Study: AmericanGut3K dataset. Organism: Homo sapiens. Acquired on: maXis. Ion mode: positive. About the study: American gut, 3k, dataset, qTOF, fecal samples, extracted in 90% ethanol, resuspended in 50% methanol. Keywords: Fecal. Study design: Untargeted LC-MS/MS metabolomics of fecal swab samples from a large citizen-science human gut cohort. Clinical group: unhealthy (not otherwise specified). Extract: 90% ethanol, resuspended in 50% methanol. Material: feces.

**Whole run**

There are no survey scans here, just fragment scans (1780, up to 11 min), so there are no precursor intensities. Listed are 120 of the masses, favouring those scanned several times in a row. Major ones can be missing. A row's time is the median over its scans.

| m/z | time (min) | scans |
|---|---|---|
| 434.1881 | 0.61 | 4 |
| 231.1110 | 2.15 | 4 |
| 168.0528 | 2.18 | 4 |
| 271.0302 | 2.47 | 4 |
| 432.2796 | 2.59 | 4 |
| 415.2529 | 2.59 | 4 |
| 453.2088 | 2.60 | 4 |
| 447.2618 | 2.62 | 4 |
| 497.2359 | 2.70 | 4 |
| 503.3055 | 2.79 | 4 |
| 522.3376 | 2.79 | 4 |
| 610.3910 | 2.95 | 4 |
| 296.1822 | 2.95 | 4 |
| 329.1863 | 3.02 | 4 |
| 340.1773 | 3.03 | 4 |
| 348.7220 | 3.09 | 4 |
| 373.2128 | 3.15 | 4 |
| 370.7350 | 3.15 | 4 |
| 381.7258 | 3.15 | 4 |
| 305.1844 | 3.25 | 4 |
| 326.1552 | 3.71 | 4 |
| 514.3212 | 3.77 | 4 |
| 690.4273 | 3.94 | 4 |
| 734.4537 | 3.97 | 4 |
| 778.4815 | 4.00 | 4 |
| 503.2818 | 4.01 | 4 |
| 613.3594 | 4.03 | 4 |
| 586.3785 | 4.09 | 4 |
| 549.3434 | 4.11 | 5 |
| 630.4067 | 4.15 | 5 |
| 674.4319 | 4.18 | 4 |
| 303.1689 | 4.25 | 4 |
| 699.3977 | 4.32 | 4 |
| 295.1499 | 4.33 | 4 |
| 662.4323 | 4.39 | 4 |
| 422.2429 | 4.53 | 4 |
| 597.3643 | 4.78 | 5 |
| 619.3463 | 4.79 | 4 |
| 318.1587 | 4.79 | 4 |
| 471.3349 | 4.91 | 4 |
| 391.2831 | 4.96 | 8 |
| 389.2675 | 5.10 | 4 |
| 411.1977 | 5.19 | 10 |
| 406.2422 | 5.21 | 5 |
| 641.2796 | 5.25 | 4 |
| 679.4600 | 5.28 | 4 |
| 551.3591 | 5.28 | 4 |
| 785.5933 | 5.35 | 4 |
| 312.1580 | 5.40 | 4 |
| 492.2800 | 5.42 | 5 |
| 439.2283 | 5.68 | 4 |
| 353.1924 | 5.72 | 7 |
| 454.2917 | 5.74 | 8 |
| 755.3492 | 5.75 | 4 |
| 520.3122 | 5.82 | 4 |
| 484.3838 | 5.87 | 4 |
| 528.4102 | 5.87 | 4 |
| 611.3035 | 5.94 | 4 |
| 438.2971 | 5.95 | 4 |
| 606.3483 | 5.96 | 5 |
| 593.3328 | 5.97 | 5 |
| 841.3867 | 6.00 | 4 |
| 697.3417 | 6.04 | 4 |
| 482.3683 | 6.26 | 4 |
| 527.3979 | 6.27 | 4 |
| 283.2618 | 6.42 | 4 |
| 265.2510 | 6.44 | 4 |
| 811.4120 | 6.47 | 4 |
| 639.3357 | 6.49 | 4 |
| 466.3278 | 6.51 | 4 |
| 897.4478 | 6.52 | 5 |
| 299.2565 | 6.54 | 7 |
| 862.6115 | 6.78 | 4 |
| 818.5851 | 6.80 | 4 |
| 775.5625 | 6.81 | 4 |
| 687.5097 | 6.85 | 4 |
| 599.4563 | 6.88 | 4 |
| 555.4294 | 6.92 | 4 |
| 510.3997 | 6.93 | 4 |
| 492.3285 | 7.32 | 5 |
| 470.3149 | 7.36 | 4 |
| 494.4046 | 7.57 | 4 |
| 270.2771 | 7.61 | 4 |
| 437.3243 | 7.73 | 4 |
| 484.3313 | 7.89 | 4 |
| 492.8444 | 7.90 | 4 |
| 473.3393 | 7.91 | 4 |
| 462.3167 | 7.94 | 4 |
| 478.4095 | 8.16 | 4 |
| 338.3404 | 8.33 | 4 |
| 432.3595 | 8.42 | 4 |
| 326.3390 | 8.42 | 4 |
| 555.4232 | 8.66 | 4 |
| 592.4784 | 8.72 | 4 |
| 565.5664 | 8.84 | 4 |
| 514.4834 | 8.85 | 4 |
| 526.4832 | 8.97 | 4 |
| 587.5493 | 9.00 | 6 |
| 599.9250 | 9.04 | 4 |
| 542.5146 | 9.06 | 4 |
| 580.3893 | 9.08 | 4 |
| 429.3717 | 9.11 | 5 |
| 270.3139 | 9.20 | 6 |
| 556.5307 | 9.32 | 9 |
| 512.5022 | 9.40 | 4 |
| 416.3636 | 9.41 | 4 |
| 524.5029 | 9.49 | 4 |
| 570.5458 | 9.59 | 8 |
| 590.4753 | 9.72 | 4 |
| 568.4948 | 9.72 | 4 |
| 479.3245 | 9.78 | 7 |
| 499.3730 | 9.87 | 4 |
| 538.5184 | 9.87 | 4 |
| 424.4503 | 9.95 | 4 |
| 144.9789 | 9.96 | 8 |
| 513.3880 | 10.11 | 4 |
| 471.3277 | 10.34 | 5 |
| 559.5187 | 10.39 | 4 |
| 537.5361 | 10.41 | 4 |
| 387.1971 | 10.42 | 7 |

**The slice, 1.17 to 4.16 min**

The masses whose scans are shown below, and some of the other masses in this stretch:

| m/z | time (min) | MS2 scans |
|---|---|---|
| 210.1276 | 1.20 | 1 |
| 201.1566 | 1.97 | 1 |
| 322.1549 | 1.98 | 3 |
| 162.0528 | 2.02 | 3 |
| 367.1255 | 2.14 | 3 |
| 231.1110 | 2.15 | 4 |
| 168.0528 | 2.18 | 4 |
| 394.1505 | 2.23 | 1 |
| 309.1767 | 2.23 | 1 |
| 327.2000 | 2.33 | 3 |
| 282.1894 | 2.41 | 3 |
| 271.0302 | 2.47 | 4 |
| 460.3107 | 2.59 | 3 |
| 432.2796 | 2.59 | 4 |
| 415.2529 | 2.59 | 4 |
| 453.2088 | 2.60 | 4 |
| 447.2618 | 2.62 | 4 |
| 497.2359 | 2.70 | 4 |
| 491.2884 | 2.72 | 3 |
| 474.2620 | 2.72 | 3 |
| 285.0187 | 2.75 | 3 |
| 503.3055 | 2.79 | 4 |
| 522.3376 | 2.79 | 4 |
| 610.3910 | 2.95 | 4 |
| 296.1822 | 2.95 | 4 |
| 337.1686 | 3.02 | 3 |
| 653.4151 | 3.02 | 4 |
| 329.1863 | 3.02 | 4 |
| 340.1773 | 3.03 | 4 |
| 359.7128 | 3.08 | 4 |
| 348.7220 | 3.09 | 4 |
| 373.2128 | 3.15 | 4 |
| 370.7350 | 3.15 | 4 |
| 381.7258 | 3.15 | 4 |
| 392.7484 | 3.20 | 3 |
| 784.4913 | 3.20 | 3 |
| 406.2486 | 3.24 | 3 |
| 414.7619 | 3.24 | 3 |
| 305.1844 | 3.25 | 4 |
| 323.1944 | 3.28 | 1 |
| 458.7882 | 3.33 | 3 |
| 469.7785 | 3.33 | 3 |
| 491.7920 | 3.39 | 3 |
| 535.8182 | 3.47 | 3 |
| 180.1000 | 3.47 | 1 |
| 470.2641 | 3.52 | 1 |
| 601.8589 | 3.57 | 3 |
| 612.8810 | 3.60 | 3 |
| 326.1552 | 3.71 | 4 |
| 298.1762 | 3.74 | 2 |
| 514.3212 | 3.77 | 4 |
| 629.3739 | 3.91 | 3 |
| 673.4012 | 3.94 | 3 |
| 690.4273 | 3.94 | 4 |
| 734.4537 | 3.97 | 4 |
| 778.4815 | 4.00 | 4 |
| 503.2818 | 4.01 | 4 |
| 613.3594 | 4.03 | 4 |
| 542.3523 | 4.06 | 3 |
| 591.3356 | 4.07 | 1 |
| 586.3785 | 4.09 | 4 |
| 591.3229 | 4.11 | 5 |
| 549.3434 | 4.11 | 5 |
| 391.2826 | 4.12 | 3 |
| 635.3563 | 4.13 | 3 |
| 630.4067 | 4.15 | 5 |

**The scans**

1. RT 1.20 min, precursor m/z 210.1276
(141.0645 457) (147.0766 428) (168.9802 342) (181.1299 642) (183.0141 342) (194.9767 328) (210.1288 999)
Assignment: Best ion formula, uncertain: C15H16N+.

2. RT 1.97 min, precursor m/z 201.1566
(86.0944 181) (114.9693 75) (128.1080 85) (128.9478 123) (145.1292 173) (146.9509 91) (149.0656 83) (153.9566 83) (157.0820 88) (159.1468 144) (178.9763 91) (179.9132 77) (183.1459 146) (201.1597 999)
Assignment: Neutral losses: H2O to 183.1459, C2H2O to 159.1468.

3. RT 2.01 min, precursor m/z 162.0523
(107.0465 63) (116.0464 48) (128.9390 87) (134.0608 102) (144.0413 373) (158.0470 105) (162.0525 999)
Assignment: Likely formula C7H9NO2 ([M+Na]+, ion C7H9NNaO2+).
Structure candidates for C7H9NO2 [M+Na]+, most likely first:
  Ethyl 1H-pyrrole-2-carboxylate, CCOC(=O)c1ccc[nH]1 (0.21)
  not listed (0.79)
Peaks:
  107.0465: C5H8NaO+ loss of C2HNO
  116.0464: C6H7NNa+ loss of CH2O2
  144.0413: C7H7NNaO+ loss of H2O
  162.0525: precursor

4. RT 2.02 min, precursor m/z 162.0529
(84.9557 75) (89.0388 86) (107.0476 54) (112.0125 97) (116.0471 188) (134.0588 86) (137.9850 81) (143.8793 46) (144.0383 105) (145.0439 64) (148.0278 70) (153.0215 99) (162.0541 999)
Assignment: Neutral losses: CO to 134.0588, CH2O2 to 116.0471.

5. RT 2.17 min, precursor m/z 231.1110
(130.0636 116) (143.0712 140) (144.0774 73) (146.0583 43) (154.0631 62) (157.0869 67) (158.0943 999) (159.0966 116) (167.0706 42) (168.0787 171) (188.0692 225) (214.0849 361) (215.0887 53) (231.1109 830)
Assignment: Putatively Tetrahydroharman-3-carboxylic acid (C13H14N2O2, [M+H]+): CC1NC(C(=O)O)Cc2c1[nH]c1ccccc21.
Peaks:
  188.0692: C11H10NO2+ loss of C2H5N
  214.0849: C13H12NO2+ loss of NH3
  231.1109: precursor

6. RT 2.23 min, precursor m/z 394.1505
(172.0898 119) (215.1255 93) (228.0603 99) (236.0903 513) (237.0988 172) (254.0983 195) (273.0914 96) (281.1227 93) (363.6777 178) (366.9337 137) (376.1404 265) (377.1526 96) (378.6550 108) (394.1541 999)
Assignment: Neutral losses: H2O to 376.1404.

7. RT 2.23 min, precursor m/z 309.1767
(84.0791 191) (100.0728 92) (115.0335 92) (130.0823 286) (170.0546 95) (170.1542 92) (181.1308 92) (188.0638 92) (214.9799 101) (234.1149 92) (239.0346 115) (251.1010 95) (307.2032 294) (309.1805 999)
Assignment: Fragments with one fitting formula: 170.1542 C10H20NO+.

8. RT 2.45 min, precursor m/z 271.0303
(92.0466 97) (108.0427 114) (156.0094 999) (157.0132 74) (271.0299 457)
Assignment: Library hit: sulfamethizole; C9H10N4O2S2; [M+H]+; Cc1nnc(NS(=O)(=O)c2ccc(N)cc2)s1. No standard was run, so an isomer is possible.
Peaks:
  108.0427: C4H4N4+•
  156.0094: C4H4N4OS+•
  271.0299: precursor

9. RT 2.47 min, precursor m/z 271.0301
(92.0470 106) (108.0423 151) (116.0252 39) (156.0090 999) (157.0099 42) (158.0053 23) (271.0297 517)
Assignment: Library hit: sulfamethizole; C9H10N4O2S2; [M+H]+; Cc1nnc(NS(=O)(=O)c2ccc(N)cc2)s1. (Benzenoids > Benzene and substituted derivatives).
Peaks:
  108.0423: C4H4N4+•
  156.0090: C4H4N4OS+•
  271.0297: precursor

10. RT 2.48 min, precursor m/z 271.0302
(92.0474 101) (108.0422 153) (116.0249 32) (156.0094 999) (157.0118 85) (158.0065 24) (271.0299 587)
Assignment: Putatively sulfamethizole (C9H10N4O2S2, [M+H]+): Cc1nnc(NS(=O)(=O)c2ccc(N)cc2)s1. (Benzene and substituted derivatives).
Peaks:
  108.0422: C4H4N4+•
  156.0094: C4H4N4OS+•
  271.0299: precursor

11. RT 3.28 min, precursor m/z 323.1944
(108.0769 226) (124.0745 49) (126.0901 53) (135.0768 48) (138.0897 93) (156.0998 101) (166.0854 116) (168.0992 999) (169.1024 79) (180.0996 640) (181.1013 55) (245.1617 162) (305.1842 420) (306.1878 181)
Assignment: Best ion formula, uncertain: C17H27N2O4+. This ion alone may not settle the call. Some main peaks are unassigned, so the spectrum may be mixed.

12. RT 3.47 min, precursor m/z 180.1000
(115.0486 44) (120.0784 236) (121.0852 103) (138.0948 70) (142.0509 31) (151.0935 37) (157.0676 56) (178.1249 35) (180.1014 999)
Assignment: Neutral losses: C2H4O2 to 120.0784. Fragments with one fitting formula: 121.0852 C5H13O3+.

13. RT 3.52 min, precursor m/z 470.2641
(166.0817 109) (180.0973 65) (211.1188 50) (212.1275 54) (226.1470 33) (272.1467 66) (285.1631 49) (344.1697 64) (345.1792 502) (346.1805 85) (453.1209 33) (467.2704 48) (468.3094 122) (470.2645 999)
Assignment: Best ion formula, uncertain: C26H36N3O5+. May be an in-source fragment.
Peaks:
  166.0817: C4H12N3O4+
  180.0973: C5H14N3O4+
  212.1275: C11H18NO3+
  345.1792: C19H25N2O4+ loss of C7H11NO
  470.2645: precursor

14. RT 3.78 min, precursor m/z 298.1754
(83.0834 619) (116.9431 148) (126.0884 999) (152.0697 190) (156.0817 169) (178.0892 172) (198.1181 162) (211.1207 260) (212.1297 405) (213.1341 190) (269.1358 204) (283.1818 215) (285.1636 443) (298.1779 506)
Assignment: Unknown.

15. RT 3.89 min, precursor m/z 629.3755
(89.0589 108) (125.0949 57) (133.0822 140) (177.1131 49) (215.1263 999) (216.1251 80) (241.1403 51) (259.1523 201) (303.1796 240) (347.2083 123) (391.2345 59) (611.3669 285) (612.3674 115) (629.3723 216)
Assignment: Likely formula C29H56O14 ([M+H]+, ion C29H57O14+).
Structure candidates for C29H56O14 [M+H]+, most likely first:
  O=C(O)CCCCCCCC(=O)OCCOCCOCCOCCOCCOCCOCCOCCOCCOCCO (in silico) (0.20)
  not listed (0.80)
Peaks:
  89.0589: C4H9O2+
  125.0949: C8H13O+
  215.1263: C11H19O4+
  259.1523: C13H23O5+
  303.1796: C15H27O6+
  629.3723: precursor

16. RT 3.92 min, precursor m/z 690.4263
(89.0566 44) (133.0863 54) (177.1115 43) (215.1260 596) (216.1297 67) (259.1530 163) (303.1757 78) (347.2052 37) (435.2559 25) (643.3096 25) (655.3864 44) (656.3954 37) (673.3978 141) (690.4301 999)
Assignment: Likely formula C31H60O15 ([M+NH4]+, ion C31H64NO15+).
Structure candidates for C31H60O15 [M+NH4]+, most likely first:
  O=C(O)CCCCCCCC(=O)OCCOCCOCCOCCOCCOCCOCCOCCOCCOCCOCCO (in silico) (0.19)
  not listed (0.81)
Peaks:
  177.1115: C8H17O4+
  215.1260: C11H19O4+
  259.1530: C13H23O5+
  303.1757: C22H23O+
  347.2052: C17H31O7+
  655.3864: C31H59O14+ loss of H2O + NH3
  673.3978: C31H61O15+ loss of NH3
  690.4301: precursor

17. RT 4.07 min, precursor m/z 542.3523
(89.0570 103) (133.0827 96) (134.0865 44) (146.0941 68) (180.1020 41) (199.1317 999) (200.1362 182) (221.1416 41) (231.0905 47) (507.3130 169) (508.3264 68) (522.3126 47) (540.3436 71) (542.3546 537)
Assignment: Best ion formula, uncertain: C25H52NO11+. A better scan would help confirm this.
Peaks:
  180.1020: C10H14NO2+
  199.1317: C11H19O3+
  507.3130: C25H47O10+ loss of H2O + NH3
  542.3546: precursor

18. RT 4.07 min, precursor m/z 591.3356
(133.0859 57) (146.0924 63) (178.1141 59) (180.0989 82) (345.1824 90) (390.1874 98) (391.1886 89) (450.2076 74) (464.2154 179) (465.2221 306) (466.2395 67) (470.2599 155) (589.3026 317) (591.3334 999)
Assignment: Best ion formula, uncertain: C29H51O12+. A better scan would help confirm this.

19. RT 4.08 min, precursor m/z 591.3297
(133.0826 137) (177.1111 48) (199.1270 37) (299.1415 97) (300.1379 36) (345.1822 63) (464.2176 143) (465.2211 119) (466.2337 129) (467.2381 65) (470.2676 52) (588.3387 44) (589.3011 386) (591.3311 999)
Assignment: Best ion formula, uncertain: C29H52O10P+. A better scan would help confirm this.
Peaks:
  177.1111: C8H17O4+
  345.1822: C17H30O5P+
  464.2176: C21H37O9P+•
  465.2211: C21H38O9P+ loss of C8H14O
  467.2381: C21H40O9P+ loss of C8H12O
  470.2676: C28H38O6+•
  591.3311: precursor

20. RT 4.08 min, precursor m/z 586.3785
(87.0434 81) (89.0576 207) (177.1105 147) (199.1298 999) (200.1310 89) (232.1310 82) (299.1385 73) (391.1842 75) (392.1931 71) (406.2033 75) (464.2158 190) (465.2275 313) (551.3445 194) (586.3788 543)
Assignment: Best ion formula, uncertain: C27H56NO12+. A better scan would help confirm this. Some main peaks are unassigned, so the spectrum may be mixed.

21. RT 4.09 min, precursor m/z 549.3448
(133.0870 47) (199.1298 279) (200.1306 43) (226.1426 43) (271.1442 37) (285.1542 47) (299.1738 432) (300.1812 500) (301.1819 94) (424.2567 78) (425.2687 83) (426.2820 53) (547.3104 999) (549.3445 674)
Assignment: Best ion formula, uncertain: C32H45N4O4+. A better scan would help confirm this.

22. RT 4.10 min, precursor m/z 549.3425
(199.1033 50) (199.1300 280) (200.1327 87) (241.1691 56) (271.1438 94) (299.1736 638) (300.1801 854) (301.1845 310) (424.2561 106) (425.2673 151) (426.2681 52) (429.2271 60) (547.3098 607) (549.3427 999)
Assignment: Likely formula C32H44N4O4 ([M+H]+, ion C32H45N4O4+). Likely class: Tetrapyrroles and derivatives. A better scan would help confirm this.
Peaks:
  241.1691: C16H21N2+
  271.1438: C16H19N2O2+
  299.1736: C18H23N2O2+
  300.1801: C13H24N4O4+•
  424.2561: C25H34N3O3+ loss of C7H11NO
  425.2673: C27H37O4+ loss of C5H8N4
  549.3427: precursor

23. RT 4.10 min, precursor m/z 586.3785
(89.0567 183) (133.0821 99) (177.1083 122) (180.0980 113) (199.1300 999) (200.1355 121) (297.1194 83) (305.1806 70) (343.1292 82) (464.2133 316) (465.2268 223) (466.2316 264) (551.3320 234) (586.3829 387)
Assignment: Best ion formula, uncertain: C27H56NO12+. A better scan would help confirm this. Some main peaks are unassigned, so the spectrum may be mixed.

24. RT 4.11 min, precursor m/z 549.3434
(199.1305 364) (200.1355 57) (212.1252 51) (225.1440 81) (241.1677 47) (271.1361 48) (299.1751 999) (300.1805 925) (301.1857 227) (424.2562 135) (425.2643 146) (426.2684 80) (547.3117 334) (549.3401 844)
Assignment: Likely formula C32H44N4O4 ([M+H]+, ion C32H45N4O4+). Likely class: Tetrapyrroles and derivatives. A better scan would help confirm this.
Peaks:
  299.1751: C18H23N2O2+
  300.1805: C13H24N4O4+•
  424.2562: C25H34N3O3+ loss of C7H11NO
  425.2643: C25H35N3O3+•
  549.3401: precursor

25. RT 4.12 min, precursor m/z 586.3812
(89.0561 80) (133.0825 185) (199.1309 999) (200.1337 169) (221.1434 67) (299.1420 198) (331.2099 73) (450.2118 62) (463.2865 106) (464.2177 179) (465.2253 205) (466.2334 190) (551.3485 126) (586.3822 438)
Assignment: Best ion formula, uncertain: C27H56NO12+. A better scan would help confirm this.

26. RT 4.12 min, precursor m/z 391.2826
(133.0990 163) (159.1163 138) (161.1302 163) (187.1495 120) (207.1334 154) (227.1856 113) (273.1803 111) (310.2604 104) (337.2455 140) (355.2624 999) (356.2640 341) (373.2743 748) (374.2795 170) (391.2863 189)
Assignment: Composition C24H39O4+; not identified further. Likely class: Steroids and steroid derivatives.
Peaks:
  159.1163: C12H15+
  355.2624: C24H35O2+ loss of 2 H2O
  373.2743: C24H37O3+ loss of H2O
  391.2863: precursor

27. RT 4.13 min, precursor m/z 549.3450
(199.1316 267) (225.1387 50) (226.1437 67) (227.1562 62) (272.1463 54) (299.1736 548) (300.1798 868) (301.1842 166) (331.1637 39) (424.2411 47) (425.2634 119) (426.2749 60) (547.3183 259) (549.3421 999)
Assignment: Likely formula C32H44N4O4 ([M+H]+, ion C32H45N4O4+). A better scan would help confirm this.
Peaks:
  199.1316: C11H19O3+
  225.1387: C15H17N2+
  226.1437: C12H20NO3+
  299.1736: C18H23N2O2+
  300.1798: C13H24N4O4+•
  331.1637: C18H23N2O4+
  426.2749: C25H36N3O3+ loss of C7H9NO
  549.3421: precursor

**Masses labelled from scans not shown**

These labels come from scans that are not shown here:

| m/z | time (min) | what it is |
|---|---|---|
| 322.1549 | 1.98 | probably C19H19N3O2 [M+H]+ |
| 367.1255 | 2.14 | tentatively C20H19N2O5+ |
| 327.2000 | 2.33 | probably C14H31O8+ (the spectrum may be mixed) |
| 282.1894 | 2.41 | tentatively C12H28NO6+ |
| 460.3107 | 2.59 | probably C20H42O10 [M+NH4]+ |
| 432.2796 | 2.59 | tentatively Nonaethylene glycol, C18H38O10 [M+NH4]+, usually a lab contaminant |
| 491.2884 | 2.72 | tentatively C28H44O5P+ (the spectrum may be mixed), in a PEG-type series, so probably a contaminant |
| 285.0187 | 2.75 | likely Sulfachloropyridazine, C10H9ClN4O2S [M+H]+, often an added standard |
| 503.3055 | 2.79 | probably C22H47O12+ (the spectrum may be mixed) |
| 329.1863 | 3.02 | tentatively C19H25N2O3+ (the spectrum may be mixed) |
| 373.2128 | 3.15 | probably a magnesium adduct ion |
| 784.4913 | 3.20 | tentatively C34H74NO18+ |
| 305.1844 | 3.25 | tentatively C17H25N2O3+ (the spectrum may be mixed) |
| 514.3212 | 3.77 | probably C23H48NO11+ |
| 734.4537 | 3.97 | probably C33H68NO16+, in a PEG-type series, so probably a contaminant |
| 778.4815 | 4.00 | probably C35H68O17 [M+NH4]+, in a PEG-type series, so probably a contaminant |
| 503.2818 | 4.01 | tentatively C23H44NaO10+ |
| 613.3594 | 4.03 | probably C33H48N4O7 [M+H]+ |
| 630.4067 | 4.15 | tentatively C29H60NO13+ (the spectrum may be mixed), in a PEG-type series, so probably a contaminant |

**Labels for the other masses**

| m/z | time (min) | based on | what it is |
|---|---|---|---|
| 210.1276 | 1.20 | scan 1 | tentatively C15H16N+ |
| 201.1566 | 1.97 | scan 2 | not assigned |
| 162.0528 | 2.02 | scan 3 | probably C7H9NO2 [M+Na]+ |
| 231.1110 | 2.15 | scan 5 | putatively Tetrahydroharman-3-carboxylic acid, C13H14N2O2 [M+H]+ |
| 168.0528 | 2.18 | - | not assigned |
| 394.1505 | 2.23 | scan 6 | not assigned |
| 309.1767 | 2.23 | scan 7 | not assigned |
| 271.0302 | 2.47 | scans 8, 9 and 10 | putatively sulfamethizole, C9H10N4O2S2 [M+H]+, often an added standard |
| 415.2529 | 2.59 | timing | probably [M+H]+ of the molecule that gives 432.2796 (tentatively Nonaethylene glycol), usually a lab contaminant |
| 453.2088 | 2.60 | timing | probably [M+K]+ of the molecule that gives 432.2796 (tentatively Nonaethylene glycol), usually a lab contaminant |
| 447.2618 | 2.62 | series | likely a PEG-type polymer or detergent, in a series with steps of C2H4O |
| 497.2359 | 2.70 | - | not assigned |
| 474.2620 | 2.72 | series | likely a PEG-type polymer or detergent, in a series with steps of C2H4O |
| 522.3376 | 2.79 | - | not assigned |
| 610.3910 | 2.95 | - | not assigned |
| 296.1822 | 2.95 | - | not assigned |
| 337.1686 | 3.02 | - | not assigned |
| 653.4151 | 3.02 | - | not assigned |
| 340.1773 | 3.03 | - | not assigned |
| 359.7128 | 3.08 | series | likely a PEG-type polymer or detergent, in a series with steps of C2H4O |
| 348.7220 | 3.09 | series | likely a PEG-type polymer or detergent, in a series with steps of C2H4O |
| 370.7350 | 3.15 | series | likely a PEG-type polymer or detergent, in a series with steps of C2H4O |
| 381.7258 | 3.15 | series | likely a PEG-type polymer or detergent, in a series with steps of C2H4O |
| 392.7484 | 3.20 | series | likely a PEG-type polymer or detergent, in a series with steps of C2H4O |
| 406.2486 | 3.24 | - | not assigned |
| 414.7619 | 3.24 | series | likely a PEG-type polymer or detergent, in a series with steps of C2H4O |
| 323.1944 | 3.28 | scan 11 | tentatively C17H27N2O4+ (the spectrum may be mixed) |
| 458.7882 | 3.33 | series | likely a PEG-type polymer or detergent, in a series with steps of C2H4O |
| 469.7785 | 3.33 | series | likely a PEG-type polymer or detergent, in a series with steps of C2H4O |
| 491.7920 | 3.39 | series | likely a PEG-type polymer or detergent, in a series with steps of C2H4O |
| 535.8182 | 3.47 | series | likely a PEG-type polymer or detergent, in a series with steps of C2H4O |
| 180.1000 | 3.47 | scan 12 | not assigned |
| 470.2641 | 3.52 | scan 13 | tentatively C26H36N3O5+ |
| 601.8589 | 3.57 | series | likely a PEG-type polymer or detergent, in a series with steps of C2H4O |
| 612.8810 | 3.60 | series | likely a PEG-type polymer or detergent, in a series with steps of C2H4O |
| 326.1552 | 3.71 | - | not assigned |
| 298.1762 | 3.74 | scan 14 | not assigned |
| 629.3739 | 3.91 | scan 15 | probably C29H56O14 [M+H]+, in a PEG-type series, so probably a contaminant |
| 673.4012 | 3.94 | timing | probably [M+H]+ of the molecule that gives 690.4273 (C31H60O15), in a PEG-type series, so probably a contaminant |
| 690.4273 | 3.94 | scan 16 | probably C31H60O15 [M+NH4]+, in a PEG-type series, so probably a contaminant |
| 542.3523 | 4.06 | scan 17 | tentatively C25H52NO11+, in a PEG-type series, so probably a contaminant |
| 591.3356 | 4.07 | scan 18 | tentatively C29H51O12+ |
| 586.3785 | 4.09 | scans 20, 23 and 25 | tentatively C27H56NO12+ (the spectrum may be mixed), in a PEG-type series, so probably a contaminant |
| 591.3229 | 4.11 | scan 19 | tentatively C29H52O10P+ |
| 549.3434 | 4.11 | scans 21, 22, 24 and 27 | probably C32H44N4O4 [M+H]+ |
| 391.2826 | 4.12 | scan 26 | C24H39O4+ |
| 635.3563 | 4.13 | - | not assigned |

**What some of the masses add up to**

- At 2.59 min, 3 masses probably come from one molecule, tentatively Nonaethylene glycol (C18H38O10), usually a lab contaminant: 432.2796 [M+NH4]+, 415.2529 [M+H]+ and 453.2088 [M+K]+.
- At 3.94 min, 2 masses probably come from one molecule, C31H60O15, in a PEG-type series, so probably a contaminant: 690.4273 [M+NH4]+ and 673.4012 [M+H]+.